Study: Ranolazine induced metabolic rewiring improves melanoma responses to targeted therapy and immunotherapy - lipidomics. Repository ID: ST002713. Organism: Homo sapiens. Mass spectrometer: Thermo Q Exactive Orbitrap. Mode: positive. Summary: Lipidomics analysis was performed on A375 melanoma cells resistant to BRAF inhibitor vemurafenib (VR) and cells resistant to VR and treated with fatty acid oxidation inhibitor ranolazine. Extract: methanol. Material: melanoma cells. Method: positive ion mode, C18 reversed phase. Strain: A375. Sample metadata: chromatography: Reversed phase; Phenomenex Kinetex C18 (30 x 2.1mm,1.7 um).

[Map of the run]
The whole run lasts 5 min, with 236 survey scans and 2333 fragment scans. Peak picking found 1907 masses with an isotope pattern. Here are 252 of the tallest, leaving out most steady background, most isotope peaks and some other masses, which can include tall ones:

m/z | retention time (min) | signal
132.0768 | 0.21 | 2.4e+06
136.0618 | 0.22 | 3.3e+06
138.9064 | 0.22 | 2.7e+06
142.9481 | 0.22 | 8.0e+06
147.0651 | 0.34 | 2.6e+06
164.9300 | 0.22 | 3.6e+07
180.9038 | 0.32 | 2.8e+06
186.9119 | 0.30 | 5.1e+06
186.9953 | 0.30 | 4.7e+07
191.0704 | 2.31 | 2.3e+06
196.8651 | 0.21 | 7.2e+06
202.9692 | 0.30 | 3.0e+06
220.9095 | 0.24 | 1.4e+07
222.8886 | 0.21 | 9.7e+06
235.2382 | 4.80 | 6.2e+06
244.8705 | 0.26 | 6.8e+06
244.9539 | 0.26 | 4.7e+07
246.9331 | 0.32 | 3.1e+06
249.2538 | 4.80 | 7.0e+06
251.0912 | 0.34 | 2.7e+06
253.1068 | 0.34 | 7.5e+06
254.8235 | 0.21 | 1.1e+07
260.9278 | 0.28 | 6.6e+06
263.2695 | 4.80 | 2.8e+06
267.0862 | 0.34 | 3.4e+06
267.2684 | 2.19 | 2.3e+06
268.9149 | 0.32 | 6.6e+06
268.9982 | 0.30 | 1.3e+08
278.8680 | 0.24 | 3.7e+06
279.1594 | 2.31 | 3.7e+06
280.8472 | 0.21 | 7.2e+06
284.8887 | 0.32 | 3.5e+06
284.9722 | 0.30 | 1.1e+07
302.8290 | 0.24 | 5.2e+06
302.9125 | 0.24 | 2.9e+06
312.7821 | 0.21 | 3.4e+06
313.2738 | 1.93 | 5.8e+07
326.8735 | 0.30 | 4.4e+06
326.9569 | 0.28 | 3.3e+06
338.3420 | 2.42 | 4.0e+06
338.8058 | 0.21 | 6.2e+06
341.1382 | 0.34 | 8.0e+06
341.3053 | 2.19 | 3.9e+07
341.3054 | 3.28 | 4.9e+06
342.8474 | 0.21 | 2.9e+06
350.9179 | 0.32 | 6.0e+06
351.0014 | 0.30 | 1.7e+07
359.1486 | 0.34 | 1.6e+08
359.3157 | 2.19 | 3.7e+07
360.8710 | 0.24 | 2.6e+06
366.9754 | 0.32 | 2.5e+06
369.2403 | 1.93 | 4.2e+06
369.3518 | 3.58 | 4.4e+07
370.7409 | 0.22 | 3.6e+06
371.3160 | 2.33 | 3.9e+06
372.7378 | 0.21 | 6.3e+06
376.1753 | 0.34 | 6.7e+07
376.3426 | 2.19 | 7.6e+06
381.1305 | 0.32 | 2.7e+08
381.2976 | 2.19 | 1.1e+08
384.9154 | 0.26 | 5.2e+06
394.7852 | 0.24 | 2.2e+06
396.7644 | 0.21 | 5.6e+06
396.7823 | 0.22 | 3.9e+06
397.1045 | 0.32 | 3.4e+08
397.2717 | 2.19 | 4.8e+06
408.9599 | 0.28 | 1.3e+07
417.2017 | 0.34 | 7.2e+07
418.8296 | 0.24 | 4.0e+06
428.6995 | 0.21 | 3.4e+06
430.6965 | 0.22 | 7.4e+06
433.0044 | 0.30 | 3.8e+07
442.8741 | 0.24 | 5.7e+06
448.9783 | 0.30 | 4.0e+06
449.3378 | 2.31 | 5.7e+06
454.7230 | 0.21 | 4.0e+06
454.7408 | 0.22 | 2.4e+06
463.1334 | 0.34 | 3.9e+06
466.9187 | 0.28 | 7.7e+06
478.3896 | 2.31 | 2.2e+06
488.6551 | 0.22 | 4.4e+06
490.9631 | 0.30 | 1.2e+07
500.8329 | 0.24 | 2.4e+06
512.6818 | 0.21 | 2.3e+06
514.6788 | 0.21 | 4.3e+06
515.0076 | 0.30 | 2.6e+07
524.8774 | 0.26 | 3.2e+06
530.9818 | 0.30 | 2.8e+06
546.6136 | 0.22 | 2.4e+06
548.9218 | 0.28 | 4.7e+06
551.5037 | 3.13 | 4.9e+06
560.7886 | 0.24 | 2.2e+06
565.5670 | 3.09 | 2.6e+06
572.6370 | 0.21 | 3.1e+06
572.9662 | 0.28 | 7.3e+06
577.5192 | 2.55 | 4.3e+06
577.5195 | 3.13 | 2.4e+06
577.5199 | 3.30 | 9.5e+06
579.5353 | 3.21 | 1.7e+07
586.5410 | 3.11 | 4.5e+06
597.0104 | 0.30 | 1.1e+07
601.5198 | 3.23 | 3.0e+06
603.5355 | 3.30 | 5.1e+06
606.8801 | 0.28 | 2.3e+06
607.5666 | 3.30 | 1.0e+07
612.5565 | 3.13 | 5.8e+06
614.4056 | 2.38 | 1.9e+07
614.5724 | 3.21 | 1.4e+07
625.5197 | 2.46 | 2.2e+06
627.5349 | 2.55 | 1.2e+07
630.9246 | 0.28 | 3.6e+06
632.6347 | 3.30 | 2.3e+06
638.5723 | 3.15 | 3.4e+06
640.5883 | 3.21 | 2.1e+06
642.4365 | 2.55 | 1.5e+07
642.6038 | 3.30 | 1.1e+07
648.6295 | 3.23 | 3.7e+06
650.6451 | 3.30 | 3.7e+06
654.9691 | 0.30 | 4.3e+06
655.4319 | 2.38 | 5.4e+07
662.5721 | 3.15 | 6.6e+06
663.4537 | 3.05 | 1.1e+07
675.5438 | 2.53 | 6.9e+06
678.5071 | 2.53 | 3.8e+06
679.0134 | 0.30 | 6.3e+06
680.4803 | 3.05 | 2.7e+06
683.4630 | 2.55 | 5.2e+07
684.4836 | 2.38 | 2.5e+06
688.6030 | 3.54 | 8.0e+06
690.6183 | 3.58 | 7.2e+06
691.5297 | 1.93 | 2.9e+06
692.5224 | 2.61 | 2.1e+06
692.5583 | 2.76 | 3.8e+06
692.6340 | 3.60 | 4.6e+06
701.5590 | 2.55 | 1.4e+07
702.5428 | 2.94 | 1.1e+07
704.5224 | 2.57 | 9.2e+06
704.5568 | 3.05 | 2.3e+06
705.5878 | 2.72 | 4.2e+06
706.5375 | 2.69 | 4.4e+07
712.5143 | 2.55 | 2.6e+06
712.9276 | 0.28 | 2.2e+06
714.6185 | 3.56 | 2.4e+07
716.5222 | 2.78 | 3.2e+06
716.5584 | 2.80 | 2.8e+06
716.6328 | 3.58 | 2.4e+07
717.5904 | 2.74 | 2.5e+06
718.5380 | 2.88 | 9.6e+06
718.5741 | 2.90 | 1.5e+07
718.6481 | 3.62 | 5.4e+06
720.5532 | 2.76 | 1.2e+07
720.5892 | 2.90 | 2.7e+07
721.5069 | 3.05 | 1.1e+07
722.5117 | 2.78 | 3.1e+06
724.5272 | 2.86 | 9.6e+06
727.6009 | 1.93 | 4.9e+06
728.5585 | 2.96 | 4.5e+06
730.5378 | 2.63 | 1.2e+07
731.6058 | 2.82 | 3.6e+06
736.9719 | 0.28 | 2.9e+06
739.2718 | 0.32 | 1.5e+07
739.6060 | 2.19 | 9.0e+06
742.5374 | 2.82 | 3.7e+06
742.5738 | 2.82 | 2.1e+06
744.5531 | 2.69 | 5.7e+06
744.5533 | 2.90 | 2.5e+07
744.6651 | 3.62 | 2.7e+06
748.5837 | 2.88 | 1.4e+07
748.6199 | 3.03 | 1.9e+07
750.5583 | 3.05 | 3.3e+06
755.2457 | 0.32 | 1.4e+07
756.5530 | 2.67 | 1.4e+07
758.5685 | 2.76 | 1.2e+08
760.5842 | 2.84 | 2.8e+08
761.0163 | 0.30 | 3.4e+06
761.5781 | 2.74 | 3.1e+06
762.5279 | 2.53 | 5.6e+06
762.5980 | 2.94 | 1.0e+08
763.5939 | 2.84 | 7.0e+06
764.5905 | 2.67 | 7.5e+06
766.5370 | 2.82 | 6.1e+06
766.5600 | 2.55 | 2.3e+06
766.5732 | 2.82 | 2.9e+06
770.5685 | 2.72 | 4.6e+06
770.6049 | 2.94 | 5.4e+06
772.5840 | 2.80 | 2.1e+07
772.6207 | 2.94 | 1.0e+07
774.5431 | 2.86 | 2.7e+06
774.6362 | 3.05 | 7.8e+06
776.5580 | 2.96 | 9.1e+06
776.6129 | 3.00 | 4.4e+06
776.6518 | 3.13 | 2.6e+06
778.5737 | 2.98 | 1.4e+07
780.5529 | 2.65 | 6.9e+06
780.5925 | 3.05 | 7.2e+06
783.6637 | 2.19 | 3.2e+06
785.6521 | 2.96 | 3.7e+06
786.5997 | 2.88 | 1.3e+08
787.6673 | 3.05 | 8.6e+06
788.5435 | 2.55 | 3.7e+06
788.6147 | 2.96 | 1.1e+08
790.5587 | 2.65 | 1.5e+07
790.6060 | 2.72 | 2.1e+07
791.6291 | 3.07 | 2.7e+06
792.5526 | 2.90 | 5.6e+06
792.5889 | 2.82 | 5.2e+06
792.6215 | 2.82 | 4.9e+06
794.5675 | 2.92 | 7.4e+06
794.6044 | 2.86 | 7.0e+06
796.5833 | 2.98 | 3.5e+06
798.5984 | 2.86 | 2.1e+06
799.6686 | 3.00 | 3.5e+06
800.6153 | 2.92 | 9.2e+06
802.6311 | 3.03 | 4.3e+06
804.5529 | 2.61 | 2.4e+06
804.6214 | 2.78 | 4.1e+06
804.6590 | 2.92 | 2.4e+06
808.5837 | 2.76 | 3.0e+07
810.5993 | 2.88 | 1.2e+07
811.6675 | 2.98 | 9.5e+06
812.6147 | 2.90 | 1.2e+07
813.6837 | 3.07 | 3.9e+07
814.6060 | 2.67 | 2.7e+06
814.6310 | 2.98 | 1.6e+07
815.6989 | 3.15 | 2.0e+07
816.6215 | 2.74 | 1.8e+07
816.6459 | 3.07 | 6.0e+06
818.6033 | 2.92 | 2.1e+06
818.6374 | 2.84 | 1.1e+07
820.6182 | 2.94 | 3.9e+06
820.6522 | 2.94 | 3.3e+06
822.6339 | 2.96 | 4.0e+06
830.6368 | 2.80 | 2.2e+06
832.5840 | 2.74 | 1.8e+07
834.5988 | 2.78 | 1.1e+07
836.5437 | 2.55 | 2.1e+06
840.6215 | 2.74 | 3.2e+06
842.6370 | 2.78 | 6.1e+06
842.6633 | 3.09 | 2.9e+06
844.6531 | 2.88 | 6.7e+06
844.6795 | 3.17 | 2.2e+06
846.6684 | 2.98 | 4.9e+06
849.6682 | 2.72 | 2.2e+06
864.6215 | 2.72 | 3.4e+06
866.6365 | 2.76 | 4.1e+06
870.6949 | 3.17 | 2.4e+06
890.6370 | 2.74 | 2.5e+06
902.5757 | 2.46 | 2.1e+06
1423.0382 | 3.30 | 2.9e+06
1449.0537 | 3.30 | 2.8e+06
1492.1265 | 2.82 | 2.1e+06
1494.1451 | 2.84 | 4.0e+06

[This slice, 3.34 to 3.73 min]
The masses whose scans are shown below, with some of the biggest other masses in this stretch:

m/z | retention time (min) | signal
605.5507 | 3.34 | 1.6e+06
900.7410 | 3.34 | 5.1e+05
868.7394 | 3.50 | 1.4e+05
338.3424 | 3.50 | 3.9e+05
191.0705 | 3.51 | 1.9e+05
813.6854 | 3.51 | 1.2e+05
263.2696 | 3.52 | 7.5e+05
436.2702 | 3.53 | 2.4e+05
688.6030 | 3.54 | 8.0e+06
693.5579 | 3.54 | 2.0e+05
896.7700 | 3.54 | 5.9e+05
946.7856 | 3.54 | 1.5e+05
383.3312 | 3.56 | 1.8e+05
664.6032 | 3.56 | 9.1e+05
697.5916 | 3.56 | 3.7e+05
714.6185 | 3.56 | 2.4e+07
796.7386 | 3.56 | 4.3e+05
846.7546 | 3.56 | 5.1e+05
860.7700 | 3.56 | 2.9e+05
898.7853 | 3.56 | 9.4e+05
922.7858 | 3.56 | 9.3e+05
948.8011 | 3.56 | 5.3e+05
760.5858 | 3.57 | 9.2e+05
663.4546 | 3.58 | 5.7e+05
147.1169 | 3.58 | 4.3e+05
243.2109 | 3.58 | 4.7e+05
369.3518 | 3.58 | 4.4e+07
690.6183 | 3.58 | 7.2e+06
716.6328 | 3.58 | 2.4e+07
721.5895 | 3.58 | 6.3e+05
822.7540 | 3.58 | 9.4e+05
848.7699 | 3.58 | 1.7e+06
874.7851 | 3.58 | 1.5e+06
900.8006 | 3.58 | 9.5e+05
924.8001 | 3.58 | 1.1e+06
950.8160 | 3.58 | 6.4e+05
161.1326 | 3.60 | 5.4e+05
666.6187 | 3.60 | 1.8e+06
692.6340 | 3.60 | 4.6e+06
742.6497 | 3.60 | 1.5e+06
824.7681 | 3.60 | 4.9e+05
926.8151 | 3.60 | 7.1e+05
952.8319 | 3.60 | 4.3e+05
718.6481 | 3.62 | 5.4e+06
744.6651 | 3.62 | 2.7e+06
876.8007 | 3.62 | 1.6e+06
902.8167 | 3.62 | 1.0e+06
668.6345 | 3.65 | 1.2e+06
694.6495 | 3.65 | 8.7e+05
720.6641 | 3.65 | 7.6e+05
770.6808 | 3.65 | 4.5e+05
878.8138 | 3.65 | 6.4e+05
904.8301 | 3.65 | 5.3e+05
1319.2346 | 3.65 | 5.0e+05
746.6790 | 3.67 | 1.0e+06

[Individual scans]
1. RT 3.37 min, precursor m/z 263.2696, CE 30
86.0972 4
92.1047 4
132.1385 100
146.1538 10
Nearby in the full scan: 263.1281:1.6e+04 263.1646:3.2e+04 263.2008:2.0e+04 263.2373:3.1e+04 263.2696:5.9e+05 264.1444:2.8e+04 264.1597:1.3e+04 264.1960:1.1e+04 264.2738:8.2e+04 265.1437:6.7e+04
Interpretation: Tentative composition C14H35N2O2+. A better scan would help confirm this. Estimated probability 0.82.
Peak assignments: 146.1538 C8H20NO+ (C6H15NO lost); 132.1385 C7H18NO+ (C7H17NO lost)

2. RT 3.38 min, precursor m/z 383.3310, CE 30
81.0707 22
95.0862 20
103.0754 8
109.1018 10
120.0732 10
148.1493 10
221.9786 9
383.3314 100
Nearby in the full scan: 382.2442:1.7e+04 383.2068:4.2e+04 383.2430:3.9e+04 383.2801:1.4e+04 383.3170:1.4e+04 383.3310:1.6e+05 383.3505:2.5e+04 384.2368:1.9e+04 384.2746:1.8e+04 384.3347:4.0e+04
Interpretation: Tentative composition C27H43O+. Estimated probability 0.75.
Peak assignments: 383.3314 precursor; 109.1018 C8H13+; 95.0862 C7H11+; 81.0707 C6H9+
Candidates for C27H42O [M+H]+, with the chance of each: 3,5-cholestadien-7-one, CC(C)CCCC(C)C1CCC2C3C(=O)C=C4C=CCCC4(C)C3CCC12C: 0.35; CC(C)CCCC(C)C1CCC2C3C(C=O)=C4C=CCCC4(C)C3CCC12C: 0.11; CC(C)CCCC(C)C1CCC2C3CC=C4C(=O)C=CCC4(C)C3CCC12C: 0.05; none of these: 0.49

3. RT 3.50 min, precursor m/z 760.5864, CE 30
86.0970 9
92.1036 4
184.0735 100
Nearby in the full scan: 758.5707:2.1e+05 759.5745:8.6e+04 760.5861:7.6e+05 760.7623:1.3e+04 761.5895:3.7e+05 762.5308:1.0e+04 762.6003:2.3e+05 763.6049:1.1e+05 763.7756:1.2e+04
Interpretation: phosphatidylcholine; PC 34:1; C42H82NO8P; [M+H]+. Only the total of carbons and double bonds is known.
Peak assignments: 184.0735 C5H15NO4P+; 86.0970 C5H12N+

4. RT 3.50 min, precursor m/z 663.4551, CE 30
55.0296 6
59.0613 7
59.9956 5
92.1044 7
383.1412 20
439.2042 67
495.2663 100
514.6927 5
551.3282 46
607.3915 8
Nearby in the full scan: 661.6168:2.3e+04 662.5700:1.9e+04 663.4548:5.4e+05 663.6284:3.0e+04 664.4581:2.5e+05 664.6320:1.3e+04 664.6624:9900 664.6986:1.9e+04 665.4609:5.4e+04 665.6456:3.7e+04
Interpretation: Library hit: Tris(2,4-di-tert-butylphenyl)phosphate; C42H63O4P; [M+H]+; CC(C)(C)c1ccc(OP(=O)(Oc2ccc(C(C)(C)C)cc2C(C)(C)C)Oc2ccc(C(C)(C)C)cc2C(C)(C)C)c(C(C)(C)C)c1.
Peak assignments: 439.2042 C26H32O4P+

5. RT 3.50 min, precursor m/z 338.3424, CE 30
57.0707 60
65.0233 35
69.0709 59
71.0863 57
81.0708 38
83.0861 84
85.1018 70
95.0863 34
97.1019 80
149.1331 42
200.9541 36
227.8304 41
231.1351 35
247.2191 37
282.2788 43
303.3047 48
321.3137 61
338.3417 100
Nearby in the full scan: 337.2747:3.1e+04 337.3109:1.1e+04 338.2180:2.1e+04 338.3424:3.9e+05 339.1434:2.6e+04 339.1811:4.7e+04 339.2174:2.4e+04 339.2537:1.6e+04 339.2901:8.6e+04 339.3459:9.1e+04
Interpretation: Ion formula C22H44NO+; adduct and structure open. Estimated probability 0.99.
Peak assignments: 338.3417 precursor; 149.1331 C11H17+; 97.1019 C7H13+; 95.0863 C7H11+; 85.1018 C6H13+; 83.0861 C6H11+; 81.0708 C6H9+; 71.0863 C5H11+; 69.0709 C5H9+; 57.0707 C4H9+

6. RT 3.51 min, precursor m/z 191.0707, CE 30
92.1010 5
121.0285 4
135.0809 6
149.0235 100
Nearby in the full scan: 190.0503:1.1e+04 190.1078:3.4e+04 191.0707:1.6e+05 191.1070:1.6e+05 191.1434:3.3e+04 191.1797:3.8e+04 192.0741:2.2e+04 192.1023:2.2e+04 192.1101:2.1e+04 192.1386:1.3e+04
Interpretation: Ion formula C11H11O3+; adduct and structure open. Estimated probability 0.96.
Peak assignments: 149.0235 C8H5O3+ (C3H6 lost); 135.0809 C9H11O+ (C2O2 lost)
Candidates for C11H12O4 [M+H-H2O]+, with the chance of each: 2-propoxycarbonylbenzoic acid, CCCOC(=O)c1ccccc1C(=O)O: 0.12; none of these: 0.88

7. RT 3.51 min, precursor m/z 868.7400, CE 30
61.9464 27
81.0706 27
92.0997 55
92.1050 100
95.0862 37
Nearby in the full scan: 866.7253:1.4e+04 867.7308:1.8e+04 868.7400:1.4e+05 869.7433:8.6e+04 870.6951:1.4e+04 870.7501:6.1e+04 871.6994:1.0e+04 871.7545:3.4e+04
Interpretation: Tentative composition C53H99NNaO6+. Another ion of the same compound would help confirm this. Some main peaks are unassigned, so the spectrum may be mixed.

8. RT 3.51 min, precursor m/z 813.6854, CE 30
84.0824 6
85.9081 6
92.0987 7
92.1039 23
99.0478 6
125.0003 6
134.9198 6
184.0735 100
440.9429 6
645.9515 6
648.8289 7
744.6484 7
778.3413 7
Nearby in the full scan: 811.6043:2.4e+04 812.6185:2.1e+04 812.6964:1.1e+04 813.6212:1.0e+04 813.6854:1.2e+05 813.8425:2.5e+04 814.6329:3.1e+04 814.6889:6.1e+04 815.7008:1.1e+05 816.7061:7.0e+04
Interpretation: Level 3: SM 42:2;O2 | C47H93N2O6P | [M+H]+. Only the total of carbons and double bonds is known.
Peak assignments: 184.0735 C5H15NO4P+; 125.0003 C2H6O4P+

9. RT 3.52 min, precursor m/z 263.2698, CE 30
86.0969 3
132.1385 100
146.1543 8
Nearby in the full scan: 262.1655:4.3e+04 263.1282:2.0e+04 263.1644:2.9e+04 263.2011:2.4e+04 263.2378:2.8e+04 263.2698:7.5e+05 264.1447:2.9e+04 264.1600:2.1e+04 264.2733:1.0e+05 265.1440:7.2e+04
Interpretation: Possibly a dimer of the ion at 132.1385. Small ions: 146.1543 C8H20NO+, 132.1385 C7H18NO+. No confident formula. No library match.

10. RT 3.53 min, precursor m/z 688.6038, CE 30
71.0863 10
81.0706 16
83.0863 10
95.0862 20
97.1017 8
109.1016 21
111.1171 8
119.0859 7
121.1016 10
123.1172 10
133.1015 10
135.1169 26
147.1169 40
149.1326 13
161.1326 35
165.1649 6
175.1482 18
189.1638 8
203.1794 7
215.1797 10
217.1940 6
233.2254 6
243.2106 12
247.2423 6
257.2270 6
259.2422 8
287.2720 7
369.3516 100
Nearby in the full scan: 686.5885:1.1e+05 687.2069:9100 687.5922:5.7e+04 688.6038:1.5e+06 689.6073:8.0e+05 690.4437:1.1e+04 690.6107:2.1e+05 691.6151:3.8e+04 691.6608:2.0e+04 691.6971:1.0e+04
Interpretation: Ion formula C45H79NNaO2+; adduct and structure open. Another ion of the same compound would help confirm this. Estimated probability 0.91.
Peak assignments: 257.2270 C19H29+; 215.1797 C16H23+; 175.1482 C13H19+; 165.1649 C12H21+; 161.1326 C12H17+; 149.1326 C11H17+; 147.1169 C11H15+; 135.1169 C10H15+; 133.1015 C10H13+; 123.1172 C9H15+; 121.1016 C9H13+; 119.0859 C9H11+; 111.1171 C8H15+; 109.1016 C8H13+; 97.1017 C7H13+; 95.0862 C7H11+; 83.0863 C6H11+; 81.0706 C6H9+; 71.0863 C5H11+

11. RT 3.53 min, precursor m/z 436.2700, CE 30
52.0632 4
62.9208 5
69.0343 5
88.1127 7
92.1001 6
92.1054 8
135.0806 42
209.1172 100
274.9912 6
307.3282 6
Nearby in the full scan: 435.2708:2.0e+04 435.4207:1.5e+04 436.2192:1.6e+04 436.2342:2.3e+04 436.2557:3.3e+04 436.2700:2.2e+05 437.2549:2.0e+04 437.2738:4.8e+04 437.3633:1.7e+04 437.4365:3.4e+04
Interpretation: Tentative composition C24H38NO6+. Another ion of the same compound would help confirm this.

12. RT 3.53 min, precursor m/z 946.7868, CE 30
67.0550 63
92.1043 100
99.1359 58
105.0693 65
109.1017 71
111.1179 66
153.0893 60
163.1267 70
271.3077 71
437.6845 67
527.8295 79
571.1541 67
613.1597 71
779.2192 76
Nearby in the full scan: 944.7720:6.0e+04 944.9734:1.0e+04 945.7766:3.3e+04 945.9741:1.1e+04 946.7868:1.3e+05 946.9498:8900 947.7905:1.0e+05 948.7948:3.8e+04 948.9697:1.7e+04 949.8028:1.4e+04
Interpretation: Tentative composition C61H104NO6+. Some main peaks are unassigned, so the spectrum may be mixed.

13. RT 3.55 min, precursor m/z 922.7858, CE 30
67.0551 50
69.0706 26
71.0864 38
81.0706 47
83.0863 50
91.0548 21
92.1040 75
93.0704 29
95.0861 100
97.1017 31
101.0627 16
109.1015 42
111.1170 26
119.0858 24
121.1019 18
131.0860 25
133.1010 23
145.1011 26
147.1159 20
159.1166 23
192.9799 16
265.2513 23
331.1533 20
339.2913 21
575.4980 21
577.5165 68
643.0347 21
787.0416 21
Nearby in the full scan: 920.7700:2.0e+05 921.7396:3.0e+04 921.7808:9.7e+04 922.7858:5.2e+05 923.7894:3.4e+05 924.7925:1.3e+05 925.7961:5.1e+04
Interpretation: Tentative composition C59H104NO6+.
Peak assignments: 339.2913 C21H39O3+; 145.1011 C11H13+; 133.1010 C10H13+; 131.0860 C10H11+; 121.1019 C9H13+; 119.0858 C9H11+; 111.1170 C8H15+; 109.1015 C8H13+; 97.1017 C7H13+; 95.0861 C7H11+; 93.0704 C7H9+; 91.0548 C7H7+; 83.0863 C6H11+; 81.0706 C6H9+; 71.0864 C5H11+; 69.0706 C5H9+; 67.0551 C5H7+

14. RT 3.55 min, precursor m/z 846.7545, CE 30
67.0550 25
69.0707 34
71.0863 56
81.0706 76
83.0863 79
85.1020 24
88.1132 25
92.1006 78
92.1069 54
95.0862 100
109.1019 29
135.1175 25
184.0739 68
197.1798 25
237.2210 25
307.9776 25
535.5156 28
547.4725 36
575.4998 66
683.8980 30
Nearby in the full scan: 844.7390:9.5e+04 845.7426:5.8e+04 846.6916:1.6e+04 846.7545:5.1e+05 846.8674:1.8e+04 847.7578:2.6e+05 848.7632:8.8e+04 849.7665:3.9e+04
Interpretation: Small ions: 135.1175 C10H15+, 109.1019 C8H13+, 95.0862 C7H11+, 88.1132 C5H14N+, 85.1020 C6H13+, 83.0863 C6H11+, 81.0706 C6H9+, 71.0863 C5H11+, 69.0707 C5H9+, 67.0550 C5H7+. No confident formula. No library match.

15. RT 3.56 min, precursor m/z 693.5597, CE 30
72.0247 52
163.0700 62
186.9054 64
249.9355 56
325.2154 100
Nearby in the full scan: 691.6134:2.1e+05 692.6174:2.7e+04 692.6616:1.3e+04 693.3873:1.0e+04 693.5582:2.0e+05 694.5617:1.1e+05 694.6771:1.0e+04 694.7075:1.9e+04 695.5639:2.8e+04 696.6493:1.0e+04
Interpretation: Ion formula C47H74NaO2+; adduct and structure open. Another ion of the same compound would help confirm this. Some main peaks are unassigned, so the spectrum may be mixed.

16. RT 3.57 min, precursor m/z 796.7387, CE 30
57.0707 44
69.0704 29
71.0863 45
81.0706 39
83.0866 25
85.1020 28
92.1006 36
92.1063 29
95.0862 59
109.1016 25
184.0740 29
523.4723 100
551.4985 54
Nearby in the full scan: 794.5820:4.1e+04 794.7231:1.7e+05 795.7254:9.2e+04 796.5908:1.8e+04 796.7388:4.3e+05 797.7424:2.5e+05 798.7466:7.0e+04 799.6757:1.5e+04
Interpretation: Ion formula C49H98NO6+; adduct and structure open. Estimated probability 0.99. Class: Glycerolipids.
Peak assignments: 109.1016 C8H13+; 95.0862 C7H11+; 85.1020 C6H13+; 83.0866 C6H11+; 81.0706 C6H9+; 71.0863 C5H11+; 69.0704 C5H9+; 57.0707 C4H9+

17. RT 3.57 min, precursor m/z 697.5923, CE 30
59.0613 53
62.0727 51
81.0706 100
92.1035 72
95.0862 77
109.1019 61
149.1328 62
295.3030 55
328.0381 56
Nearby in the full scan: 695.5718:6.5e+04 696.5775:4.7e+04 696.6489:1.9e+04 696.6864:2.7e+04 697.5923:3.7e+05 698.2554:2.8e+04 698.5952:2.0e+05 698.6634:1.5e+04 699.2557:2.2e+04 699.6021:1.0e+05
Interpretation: A weak lead: CE 22:6, C49H76O2, [M+H]+. Another ion of the same compound would help confirm this. Estimated probability 0.70.
Peak assignments: 149.1328 C11H17+; 109.1019 C8H13+; 95.0862 C7H11+; 81.0706 C6H9+

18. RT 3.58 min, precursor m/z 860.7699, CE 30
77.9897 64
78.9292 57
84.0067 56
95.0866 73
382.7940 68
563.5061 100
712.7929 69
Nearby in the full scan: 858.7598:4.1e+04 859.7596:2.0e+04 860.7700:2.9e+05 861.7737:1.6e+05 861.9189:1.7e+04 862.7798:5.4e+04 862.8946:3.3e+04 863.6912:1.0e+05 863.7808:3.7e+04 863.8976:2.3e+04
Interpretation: Tentative composition C54H102NO6+.

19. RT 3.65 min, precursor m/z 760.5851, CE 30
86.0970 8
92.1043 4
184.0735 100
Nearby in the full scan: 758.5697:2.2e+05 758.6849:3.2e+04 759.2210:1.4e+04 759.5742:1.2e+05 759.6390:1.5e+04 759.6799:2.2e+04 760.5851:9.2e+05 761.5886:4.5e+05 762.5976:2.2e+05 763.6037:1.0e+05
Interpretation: PC 34:1, C42H82NO8P, [M+H]+; phosphatidylcholine by its class-specific fragments.
Peak assignments: 184.0735 C5H15NO4P+; 86.0970 C5H12N+

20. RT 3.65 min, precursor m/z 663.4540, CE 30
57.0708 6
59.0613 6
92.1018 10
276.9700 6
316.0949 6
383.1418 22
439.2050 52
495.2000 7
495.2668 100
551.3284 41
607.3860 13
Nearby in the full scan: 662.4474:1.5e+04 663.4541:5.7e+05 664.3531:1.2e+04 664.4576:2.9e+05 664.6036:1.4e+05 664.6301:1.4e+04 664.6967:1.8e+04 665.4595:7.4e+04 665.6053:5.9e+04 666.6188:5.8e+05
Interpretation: Putatively Tris(2,4-di-tert-butylphenyl)phosphate (C42H63O4P, [M+H]+): CC(C)(C)c1ccc(OP(=O)(Oc2ccc(C(C)(C)C)cc2C(C)(C)C)Oc2ccc(C(C)(C)C)cc2C(C)(C)C)c(C(C)(C)C)c1.
Peak assignments: 495.2668 C30H40O4P+ (C12H24 lost); 439.2050 C26H32O4P+; 383.1418 C22H24O4P+

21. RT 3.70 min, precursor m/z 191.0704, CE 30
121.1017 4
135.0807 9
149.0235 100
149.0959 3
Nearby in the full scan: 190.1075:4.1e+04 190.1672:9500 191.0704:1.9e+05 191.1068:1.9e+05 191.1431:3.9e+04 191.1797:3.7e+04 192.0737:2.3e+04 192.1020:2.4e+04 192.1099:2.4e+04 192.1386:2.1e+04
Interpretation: Ion formula C11H11O3+; adduct and structure open. Estimated probability 0.96.
Peak assignments: 149.0235 C8H5O3+ (C3H6 lost); 135.0807 C9H11O+ (C2O2 lost)
Candidates for C11H12O4 [M+H-H2O]+, with the chance of each: 2-propoxycarbonylbenzoic acid, CCCOC(=O)c1ccccc1C(=O)O: 0.12; none of these: 0.88

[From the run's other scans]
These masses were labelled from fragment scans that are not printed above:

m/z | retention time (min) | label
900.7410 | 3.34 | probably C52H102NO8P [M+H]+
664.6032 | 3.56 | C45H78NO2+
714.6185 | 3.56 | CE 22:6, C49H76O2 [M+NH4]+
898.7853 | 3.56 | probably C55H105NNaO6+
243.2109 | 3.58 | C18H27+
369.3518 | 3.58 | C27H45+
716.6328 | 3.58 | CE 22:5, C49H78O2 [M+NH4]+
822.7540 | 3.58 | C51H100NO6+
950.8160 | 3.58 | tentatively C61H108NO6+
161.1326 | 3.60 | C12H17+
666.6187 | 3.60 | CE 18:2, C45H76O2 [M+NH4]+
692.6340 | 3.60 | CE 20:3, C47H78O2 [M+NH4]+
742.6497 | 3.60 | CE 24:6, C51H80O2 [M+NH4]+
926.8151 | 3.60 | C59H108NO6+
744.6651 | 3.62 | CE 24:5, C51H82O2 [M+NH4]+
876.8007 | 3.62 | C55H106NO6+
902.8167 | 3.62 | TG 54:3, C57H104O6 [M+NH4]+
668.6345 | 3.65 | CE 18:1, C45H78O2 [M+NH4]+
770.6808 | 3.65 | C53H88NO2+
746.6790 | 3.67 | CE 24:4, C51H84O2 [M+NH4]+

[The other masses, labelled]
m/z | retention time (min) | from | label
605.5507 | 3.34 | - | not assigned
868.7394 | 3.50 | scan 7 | tentatively C53H99NNaO6+ (the spectrum may be mixed)
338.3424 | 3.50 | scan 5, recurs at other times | C22H44NO+ (perhaps background, or a peak's tail)
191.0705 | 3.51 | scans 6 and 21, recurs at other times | C11H11O3+ (perhaps background, or a peak's tail)
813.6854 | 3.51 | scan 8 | SM 42:2;O2, C47H93N2O6P [M+H]+
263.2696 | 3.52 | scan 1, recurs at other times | tentatively C14H35N2O2+ (perhaps background, or a peak's tail)
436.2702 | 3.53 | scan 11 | tentatively C24H38NO6+
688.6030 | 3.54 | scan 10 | probably C45H79NNaO2+
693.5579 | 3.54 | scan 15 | probably C47H74NaO2+ (the spectrum may be mixed)
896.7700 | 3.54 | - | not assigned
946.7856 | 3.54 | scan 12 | tentatively C61H104NO6+ (the spectrum may be mixed)
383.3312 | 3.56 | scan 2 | tentatively C27H43O+
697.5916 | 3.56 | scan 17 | tentatively CE 22:6, C49H76O2 [M+H]+
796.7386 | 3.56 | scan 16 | C49H98NO6+
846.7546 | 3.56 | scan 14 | not assigned
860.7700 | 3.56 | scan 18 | tentatively C54H102NO6+
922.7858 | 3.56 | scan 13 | tentatively C59H104NO6+
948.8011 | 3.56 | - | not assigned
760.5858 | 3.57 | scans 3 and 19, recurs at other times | PC 34:1, C42H82NO8P [M+H]+ (perhaps background, or a peak's tail)
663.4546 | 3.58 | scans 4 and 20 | putatively Tris(2,4-di-tert-butylphenyl)phosphate, C42H63O4P [M+H]+, usually a lab contaminant
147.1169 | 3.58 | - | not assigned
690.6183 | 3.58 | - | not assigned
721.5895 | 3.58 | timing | probably [M+Na]+ of the molecule that gives 716.6328 (CE 22:5)
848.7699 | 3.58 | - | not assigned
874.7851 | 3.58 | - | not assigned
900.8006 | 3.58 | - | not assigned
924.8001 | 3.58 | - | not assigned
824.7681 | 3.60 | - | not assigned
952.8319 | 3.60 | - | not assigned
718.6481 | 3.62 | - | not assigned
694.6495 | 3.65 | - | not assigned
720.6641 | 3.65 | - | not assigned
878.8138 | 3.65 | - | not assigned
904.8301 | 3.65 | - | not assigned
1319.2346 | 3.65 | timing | probably [2M+NH4]+ of the molecule that gives 668.6345 (CE 18:1)

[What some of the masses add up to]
- At 3.58 min, 2 masses probably come from one molecule, CE 22:5 (C49H78O2): 716.6328 [M+NH4]+ and 721.5895 [M+Na]+.
- At 3.65 min, 2 masses probably come from one molecule, CE 18:1 (C45H78O2): 668.6345 [M+NH4]+ and 1319.2346 [2M+NH4]+.